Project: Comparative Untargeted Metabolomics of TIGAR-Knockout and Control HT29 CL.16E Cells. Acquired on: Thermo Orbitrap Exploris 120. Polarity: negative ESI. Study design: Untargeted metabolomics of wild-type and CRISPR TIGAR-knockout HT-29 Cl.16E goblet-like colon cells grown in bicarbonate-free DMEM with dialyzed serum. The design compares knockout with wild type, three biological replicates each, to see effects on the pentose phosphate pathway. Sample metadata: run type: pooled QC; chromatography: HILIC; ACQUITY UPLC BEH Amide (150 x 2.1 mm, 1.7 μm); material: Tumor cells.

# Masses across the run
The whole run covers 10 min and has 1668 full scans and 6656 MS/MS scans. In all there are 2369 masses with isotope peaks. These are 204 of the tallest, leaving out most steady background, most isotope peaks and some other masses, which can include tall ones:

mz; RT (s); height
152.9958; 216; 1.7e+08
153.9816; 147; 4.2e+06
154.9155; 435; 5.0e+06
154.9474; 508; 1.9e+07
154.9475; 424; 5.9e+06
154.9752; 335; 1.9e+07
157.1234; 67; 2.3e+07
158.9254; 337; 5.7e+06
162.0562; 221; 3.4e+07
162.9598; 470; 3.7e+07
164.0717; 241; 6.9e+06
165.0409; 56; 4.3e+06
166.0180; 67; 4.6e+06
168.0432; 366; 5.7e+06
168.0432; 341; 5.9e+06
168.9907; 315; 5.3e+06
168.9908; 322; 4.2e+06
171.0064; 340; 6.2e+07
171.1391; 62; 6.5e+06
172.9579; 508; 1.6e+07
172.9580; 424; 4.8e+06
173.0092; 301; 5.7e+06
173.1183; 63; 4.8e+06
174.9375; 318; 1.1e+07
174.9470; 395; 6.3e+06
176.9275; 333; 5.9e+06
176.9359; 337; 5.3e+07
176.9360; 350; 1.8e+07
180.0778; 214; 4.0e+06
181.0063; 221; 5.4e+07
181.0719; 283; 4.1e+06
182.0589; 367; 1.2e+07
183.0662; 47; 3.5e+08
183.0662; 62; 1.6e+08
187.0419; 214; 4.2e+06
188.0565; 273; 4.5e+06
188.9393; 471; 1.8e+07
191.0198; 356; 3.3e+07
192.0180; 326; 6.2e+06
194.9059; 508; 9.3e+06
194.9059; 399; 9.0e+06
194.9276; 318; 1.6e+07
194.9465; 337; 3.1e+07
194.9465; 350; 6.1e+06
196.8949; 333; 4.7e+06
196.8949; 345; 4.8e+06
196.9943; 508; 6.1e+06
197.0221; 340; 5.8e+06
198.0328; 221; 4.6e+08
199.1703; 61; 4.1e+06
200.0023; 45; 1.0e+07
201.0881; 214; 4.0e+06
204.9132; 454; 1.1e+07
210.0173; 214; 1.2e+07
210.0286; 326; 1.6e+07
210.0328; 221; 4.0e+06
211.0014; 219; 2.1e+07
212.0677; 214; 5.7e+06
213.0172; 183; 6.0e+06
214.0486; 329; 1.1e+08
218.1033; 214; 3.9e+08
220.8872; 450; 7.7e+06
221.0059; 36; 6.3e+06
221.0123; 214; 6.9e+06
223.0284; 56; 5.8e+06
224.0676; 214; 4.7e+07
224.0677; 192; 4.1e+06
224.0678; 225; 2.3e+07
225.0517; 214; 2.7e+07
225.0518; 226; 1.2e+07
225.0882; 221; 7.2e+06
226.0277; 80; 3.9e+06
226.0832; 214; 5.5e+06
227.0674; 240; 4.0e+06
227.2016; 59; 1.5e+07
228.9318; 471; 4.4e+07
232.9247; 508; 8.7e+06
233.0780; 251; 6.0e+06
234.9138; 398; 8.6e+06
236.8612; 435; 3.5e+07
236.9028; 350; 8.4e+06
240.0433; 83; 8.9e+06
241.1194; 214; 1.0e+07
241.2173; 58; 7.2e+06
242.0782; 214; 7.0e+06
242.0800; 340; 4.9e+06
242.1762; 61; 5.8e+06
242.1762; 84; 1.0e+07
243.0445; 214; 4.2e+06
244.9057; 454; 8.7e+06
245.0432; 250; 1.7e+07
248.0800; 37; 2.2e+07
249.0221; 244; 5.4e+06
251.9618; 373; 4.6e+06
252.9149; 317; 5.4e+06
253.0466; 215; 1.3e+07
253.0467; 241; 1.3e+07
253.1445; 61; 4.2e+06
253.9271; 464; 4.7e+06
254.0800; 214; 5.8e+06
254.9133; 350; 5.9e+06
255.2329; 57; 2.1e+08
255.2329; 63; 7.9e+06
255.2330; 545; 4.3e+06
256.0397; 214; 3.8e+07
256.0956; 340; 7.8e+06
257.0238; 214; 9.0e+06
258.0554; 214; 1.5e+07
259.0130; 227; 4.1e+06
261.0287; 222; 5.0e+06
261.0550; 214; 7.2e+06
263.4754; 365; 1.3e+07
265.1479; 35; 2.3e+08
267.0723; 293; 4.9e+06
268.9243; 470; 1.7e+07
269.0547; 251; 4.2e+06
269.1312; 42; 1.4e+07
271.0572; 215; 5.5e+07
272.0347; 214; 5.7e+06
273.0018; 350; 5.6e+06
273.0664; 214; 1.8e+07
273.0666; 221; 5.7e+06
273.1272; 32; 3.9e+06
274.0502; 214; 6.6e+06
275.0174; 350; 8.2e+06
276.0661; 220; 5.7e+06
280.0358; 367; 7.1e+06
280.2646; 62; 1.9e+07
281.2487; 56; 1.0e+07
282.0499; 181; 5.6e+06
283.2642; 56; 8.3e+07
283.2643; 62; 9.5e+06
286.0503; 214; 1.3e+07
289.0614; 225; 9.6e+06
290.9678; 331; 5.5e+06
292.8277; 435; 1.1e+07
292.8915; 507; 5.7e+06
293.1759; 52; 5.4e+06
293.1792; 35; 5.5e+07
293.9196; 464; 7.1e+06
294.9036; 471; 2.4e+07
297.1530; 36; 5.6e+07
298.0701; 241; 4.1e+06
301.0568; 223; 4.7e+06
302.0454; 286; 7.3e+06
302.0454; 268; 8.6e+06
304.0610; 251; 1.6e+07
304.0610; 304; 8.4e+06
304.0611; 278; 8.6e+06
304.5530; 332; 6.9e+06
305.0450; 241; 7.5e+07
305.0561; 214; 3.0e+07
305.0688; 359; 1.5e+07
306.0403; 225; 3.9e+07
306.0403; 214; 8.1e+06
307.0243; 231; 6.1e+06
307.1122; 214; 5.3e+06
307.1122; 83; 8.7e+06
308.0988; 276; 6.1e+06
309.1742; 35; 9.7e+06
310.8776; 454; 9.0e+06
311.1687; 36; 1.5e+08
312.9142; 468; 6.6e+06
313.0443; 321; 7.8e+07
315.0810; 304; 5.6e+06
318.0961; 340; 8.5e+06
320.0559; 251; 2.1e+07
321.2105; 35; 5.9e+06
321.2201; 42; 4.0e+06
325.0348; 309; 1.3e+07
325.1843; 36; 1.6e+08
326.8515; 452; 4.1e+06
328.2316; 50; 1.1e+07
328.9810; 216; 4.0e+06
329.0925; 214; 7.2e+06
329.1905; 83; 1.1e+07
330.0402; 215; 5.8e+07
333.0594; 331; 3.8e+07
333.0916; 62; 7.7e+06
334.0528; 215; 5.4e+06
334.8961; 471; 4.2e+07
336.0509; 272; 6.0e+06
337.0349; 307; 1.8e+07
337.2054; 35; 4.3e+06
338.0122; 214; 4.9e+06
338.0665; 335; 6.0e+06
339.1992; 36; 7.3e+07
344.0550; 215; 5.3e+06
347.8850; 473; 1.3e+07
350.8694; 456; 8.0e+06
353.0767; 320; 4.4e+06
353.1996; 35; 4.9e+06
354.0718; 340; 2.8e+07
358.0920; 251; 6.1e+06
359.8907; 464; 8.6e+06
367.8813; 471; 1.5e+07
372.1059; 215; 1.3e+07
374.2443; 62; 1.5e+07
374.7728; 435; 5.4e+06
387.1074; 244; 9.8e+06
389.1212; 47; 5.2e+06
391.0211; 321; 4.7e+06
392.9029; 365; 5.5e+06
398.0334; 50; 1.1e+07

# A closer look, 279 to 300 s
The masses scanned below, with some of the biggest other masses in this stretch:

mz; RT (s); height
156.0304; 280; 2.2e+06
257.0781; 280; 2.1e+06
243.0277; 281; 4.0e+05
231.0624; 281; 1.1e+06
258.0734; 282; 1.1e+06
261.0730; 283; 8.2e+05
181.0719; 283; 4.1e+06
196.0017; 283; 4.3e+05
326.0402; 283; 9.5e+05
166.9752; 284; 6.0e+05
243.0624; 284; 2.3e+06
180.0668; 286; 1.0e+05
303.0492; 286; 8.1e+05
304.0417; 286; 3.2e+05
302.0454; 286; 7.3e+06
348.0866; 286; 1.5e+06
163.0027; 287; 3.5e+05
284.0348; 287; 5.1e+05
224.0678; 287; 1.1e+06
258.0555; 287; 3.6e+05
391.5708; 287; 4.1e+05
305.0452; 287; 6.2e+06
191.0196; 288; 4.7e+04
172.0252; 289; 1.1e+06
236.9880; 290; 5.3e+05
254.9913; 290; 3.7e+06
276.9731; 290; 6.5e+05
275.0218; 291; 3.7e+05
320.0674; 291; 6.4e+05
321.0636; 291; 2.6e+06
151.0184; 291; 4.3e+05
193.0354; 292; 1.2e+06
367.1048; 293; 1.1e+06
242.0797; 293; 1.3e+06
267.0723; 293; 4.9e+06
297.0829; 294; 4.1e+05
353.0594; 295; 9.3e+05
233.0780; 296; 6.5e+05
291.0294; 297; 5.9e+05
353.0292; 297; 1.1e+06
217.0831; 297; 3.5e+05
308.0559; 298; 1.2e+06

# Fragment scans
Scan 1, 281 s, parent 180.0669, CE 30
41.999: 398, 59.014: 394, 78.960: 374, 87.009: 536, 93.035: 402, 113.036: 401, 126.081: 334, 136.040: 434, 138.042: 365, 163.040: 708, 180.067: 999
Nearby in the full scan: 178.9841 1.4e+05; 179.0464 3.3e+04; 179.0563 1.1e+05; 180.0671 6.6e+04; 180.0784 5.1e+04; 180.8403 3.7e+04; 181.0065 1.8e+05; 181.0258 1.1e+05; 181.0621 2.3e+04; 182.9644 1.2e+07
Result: Ion C9H10NO3-, likely [M-H]- of C9H11NO3; structure open. Confidence 0.95.
Possible structures for C9H11NO3 [M-H]- (probability): 28% o-Tyrosine, NC(Cc1ccccc1O)C(=O)O; 5% Tyrosine, NC(Cc1ccc(O)cc1)C(=O)O; 67% not listed

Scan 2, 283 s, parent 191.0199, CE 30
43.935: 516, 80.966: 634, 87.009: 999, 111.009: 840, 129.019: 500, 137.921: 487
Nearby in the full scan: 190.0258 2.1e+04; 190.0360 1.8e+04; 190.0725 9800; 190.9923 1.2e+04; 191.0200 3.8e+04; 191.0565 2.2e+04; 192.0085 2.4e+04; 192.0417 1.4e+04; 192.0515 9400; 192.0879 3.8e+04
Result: Assigned ions: 129.019 C5H5O4-, 111.009 C5H3O3-, 87.009 C3H3O3-. Tentatively Citric acid, O=C(O)CC(O)(CC(=O)O)C(=O)O (C6H8O7, [M-H]-). Confidence 0.61.
Possible structures for C6H8O7 [M-H]- (probability): 61% Citric acid, O=C(O)CC(O)(CC(=O)O)C(=O)O; 7% 2-(dioxiran-3-ylmethyl)-2-hydroxybutanedioic acid, O=C(O)CC(O)(CC1OO1)C(=O)O; 6% 4,5-dehydro-glucuronic acid, O=C(O)C1=C(O)C(O)C(O)C(O)O1; 26% not listed

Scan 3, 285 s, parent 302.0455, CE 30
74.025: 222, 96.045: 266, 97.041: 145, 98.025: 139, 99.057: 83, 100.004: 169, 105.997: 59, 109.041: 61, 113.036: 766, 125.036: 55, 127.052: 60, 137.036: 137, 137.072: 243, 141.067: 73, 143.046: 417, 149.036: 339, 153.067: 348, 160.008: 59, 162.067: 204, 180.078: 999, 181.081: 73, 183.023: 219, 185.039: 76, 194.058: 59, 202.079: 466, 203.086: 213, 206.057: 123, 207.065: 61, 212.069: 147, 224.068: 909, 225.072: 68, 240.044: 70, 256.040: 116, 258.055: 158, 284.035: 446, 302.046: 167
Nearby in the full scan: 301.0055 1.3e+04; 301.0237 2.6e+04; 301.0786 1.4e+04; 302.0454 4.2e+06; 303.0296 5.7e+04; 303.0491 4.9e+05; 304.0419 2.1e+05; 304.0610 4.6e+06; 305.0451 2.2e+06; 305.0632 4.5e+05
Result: Ion formula C10H12N3O6S-; adduct and structure open. Confidence 0.99. Likely class: Carboxylic acids and derivatives.

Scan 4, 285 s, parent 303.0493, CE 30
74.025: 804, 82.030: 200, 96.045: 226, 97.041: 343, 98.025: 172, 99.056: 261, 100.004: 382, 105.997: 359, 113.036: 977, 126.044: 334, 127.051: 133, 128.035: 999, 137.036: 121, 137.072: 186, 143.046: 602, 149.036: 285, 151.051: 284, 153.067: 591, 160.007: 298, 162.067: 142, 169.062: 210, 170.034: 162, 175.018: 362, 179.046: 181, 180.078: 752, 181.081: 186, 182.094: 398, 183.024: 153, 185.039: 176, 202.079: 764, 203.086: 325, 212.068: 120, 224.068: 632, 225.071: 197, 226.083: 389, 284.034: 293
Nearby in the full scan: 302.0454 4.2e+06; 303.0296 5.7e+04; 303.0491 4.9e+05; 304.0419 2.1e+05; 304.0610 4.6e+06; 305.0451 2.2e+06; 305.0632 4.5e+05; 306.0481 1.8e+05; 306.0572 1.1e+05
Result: Ion C10H12N3O6S-, likely [M-H]- of C10H13N3O6S; structure open. What was isolated is the M+1 isotope of that ion. Confidence 0.81.

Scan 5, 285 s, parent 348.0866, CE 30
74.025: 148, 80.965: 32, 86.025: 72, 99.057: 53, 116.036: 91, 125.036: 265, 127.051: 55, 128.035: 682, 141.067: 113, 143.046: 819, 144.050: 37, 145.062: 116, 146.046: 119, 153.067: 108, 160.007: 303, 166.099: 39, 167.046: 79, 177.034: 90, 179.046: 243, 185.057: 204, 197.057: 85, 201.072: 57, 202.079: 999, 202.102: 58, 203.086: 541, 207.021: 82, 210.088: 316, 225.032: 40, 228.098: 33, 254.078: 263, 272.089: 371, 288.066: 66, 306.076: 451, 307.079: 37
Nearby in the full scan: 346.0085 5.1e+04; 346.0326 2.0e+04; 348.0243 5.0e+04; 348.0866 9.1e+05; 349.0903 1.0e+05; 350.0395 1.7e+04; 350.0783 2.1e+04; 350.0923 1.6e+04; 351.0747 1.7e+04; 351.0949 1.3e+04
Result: Neutral losses: C2H2O to 306.076. Fragments with one fitting formula: 146.046 C5H8NO4-, 143.046 C5H7N2O3-, 128.035 C5H6NO3-, 125.036 C5H5N2O2-, 74.025 C2H4NO2-.

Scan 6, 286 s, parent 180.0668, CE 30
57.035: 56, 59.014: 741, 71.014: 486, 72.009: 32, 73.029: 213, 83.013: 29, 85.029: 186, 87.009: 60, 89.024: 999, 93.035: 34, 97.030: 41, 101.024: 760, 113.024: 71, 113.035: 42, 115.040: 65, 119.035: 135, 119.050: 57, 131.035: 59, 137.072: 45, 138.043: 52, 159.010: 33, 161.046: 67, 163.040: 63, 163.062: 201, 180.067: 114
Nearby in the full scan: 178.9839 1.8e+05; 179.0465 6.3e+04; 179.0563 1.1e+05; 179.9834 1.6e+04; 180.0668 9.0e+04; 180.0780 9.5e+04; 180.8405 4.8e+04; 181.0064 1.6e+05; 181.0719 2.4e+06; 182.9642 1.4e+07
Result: Fragments with one fitting formula: 101.024 C4H5O3-, 85.029 C4H5O2-, 73.029 C3H5O2-, 71.014 C3H3O2-, 59.014 C2H3O2-. The spectrum may be mixed.

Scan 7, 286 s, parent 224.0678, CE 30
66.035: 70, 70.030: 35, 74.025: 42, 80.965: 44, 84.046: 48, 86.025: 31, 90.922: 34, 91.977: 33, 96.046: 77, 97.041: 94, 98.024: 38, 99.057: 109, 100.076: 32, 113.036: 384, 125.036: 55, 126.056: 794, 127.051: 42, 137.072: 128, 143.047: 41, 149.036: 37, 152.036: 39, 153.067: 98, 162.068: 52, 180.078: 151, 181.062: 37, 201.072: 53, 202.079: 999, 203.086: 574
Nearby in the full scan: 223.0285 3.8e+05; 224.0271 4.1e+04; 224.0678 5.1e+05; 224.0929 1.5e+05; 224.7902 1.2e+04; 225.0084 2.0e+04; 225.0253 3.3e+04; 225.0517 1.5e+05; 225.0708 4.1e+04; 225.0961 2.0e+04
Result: Assigned ions: 126.056 C6H8NO2-, 113.036 C4H5N2O2-. Ion formula probably C9H10N3O4-.

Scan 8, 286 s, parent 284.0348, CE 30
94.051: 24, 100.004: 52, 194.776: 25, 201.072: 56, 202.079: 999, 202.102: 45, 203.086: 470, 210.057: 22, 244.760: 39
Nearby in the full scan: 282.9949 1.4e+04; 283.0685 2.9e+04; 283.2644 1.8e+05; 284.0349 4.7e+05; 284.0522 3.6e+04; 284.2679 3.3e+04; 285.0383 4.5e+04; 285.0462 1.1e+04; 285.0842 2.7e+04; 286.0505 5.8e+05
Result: Comes out with scan 3, which has this ion among its fragments, so it may be a piece broken off in the ion source. Going by this scan only: Ion formula C10H10N3O5S-; adduct and structure open. This ion alone may not settle the call. Some main peaks are unassigned, so the spectrum may be mixed.

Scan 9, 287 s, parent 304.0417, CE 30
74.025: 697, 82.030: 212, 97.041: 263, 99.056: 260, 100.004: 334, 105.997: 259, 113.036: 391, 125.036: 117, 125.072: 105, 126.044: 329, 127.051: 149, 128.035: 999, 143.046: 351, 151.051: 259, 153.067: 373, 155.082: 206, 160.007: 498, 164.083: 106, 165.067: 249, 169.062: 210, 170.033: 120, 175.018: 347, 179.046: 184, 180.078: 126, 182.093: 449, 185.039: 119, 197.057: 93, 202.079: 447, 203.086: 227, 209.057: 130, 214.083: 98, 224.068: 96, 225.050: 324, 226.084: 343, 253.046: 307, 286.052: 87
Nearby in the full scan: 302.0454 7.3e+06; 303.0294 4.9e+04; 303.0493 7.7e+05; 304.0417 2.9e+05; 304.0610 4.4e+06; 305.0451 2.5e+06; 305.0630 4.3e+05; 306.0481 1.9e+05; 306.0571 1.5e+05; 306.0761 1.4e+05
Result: Fragments with one fitting formula: 143.046 C5H7N2O3-, 113.036 C4H5N2O2-, 100.004 C3H2NO3-, 97.041 C4H5N2O-, 74.025 C2H4NO2-. Commonly read as 74.025 (glycinate), though other structures fit. The spectrum may be mixed.

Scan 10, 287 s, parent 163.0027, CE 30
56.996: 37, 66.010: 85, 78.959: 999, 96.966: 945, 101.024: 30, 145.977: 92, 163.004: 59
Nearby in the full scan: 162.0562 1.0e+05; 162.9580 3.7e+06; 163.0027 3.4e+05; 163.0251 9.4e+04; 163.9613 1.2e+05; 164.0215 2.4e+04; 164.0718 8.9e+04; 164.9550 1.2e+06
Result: Likely inorganic or metal-containing ion. Confidence 0.65. The spectrum may be mixed.

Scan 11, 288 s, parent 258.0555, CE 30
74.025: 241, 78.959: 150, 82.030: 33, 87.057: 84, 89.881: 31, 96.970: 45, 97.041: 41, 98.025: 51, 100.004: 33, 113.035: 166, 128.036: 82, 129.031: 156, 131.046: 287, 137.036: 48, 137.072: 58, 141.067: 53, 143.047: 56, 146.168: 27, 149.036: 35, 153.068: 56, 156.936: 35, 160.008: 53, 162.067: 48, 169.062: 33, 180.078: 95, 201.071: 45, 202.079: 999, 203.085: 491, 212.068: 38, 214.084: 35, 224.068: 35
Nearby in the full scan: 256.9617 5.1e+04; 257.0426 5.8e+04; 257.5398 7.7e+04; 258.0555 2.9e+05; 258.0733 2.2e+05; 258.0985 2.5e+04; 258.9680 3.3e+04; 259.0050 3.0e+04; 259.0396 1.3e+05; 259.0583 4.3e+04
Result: Fragments with one fitting formula: 137.072 C7H9N2O-, 128.036 C5H6NO3-, 113.035 C4H5N2O2-, 87.057 C3H7N2O-, 74.025 C2H4NO2-. Commonly read as 74.025 (glycinate), though other structures fit. The spectrum may be mixed.

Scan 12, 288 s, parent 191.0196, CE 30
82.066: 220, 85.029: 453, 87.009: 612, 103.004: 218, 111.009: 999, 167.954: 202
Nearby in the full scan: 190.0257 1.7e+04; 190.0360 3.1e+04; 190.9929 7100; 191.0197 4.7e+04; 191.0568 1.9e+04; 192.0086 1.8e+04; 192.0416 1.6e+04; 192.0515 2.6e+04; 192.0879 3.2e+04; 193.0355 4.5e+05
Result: Ion formula C6H7O7-; adduct and structure open. Confidence 1.00. Likely class: Carboxylic acids and derivatives.

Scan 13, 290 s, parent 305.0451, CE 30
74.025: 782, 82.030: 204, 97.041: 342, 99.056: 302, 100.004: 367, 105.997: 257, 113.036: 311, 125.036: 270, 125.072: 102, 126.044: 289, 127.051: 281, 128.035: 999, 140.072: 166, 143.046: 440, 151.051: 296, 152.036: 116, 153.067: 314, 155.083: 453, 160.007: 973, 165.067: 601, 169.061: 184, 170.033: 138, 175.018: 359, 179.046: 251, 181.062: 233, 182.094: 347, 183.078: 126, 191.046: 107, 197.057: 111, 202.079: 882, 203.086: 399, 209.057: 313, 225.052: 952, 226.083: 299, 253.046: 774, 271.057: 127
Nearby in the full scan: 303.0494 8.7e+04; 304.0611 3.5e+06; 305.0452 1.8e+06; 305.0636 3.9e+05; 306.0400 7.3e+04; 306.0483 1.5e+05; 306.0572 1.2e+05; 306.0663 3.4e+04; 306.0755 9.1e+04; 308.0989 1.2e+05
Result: Ion formula probably C10H13N2O7S-. Confidence 0.68.

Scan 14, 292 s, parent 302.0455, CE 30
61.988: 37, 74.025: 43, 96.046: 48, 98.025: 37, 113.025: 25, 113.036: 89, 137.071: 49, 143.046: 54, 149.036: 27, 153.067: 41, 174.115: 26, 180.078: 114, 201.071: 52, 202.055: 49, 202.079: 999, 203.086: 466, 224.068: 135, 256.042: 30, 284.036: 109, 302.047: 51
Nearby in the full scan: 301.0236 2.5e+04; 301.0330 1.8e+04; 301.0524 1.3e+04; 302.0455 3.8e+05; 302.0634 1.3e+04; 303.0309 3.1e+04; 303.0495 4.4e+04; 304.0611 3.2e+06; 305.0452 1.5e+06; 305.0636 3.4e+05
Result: Ion formula C10H12N3O6S-; adduct and structure open. This scan alone may not settle the call. Some main peaks are unassigned, so the spectrum may be mixed.

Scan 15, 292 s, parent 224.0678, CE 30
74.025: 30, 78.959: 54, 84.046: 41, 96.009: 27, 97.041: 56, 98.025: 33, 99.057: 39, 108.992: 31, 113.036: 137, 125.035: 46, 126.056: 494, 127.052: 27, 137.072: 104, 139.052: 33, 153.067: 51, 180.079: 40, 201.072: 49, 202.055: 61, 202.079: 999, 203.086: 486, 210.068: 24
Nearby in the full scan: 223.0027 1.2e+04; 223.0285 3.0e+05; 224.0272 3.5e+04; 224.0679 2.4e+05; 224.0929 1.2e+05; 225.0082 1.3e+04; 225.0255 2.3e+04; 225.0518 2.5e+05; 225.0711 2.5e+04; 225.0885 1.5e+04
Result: Fragment formulas: 153.067 C7H9N2O2-, 137.072 C7H9N2O-, 126.056 C6H8NO2-, 125.035 C5H5N2O2-, 113.036 C4H5N2O2-, 97.041 C4H5N2O-. Ion formula probably C9H10N3O4-. Some main peaks are unassigned, so the spectrum may be mixed.

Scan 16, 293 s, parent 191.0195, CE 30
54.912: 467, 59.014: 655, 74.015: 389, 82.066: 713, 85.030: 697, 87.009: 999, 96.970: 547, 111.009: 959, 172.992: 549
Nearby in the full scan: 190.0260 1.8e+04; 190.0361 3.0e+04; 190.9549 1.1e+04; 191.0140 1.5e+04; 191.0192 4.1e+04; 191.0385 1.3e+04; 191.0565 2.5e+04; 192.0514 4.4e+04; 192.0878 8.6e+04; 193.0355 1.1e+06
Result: Tentatively Citric acid, O=C(O)CC(O)(CC(=O)O)C(=O)O (C6H8O7, [M-H]-). Confidence 0.61. The spectrum may be mixed.
Possible structures for C6H8O7 [M-H]- (probability): 61% Citric acid, O=C(O)CC(O)(CC(=O)O)C(=O)O; 7% Glucaro-1,4-lactone, O=C1OC(C(O)C(=O)O)C(O)C1O; 5% 2-(dioxiran-3-ylmethyl)-2-hydroxybutanedioic acid, O=C(O)CC(O)(CC1OO1)C(=O)O; 27% not listed

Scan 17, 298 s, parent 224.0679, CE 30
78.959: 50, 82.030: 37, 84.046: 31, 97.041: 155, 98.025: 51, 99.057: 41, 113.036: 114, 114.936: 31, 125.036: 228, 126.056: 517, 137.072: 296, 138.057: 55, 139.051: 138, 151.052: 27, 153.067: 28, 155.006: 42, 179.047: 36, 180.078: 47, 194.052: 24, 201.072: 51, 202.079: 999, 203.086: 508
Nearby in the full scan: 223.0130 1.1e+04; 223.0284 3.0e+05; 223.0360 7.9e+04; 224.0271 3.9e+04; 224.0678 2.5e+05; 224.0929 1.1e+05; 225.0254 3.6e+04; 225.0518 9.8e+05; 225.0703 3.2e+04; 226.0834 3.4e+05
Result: Peaks explained: 139.051 C6H7N2O2-, 137.072 C7H9N2O-, 126.056 C6H8NO2-, 125.036 C5H5N2O2-, 113.036 C4H5N2O2-, 97.041 C4H5N2O-. Ion formula probably C9H10N3O4-.

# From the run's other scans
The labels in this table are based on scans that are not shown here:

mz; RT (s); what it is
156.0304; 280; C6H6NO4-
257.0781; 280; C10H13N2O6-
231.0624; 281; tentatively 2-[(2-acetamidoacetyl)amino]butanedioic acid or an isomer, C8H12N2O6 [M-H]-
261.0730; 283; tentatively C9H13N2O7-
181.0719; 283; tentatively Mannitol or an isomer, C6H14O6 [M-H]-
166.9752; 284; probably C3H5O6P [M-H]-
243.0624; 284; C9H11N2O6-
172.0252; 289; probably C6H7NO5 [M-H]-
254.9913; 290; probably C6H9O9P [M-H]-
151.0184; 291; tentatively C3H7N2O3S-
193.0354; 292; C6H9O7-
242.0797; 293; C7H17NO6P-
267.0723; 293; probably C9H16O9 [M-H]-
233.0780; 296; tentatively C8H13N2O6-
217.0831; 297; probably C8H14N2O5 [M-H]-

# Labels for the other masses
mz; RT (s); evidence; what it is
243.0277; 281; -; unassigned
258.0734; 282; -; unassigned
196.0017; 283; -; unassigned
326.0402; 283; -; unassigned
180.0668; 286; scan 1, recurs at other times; probably C9H11NO3 [M-H]- (perhaps background, or a peak's tail)
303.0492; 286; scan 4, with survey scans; probably an isotope peak of 302.0454
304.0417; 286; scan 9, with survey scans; probably an isotope peak of 302.0454
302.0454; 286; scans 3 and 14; C10H12N3O6S-
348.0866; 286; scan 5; unassigned
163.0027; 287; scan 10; probably an inorganic or metal-containing ion
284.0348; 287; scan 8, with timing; C10H10N3O5S-, probably an in-source fragment of the molecule that gives 302.0454 (C10H12N3O6S-)
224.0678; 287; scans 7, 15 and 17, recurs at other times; tentatively C9H10N3O4- (perhaps background, or a peak's tail)
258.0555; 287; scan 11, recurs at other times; unassigned (perhaps background, or a peak's tail)
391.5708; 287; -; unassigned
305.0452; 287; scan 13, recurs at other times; tentatively C10H13N2O7S- (perhaps background, or a peak's tail)
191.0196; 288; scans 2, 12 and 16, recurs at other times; tentatively Citric acid, C6H8O7 [M-H]- (perhaps background, or a peak's tail)
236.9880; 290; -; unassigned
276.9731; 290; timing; probably [M+Na-2H]- of the molecule that gives 254.9913 (C6H9O9P)
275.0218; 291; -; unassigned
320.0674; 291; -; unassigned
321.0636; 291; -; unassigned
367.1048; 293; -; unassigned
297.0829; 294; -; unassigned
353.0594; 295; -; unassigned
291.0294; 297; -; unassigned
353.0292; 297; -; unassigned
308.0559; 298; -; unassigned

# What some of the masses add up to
- At 290 s, 2 masses probably come from one molecule, C6H9O9P: 254.9913 [M-H]- and 276.9731 [M+Na-2H]-.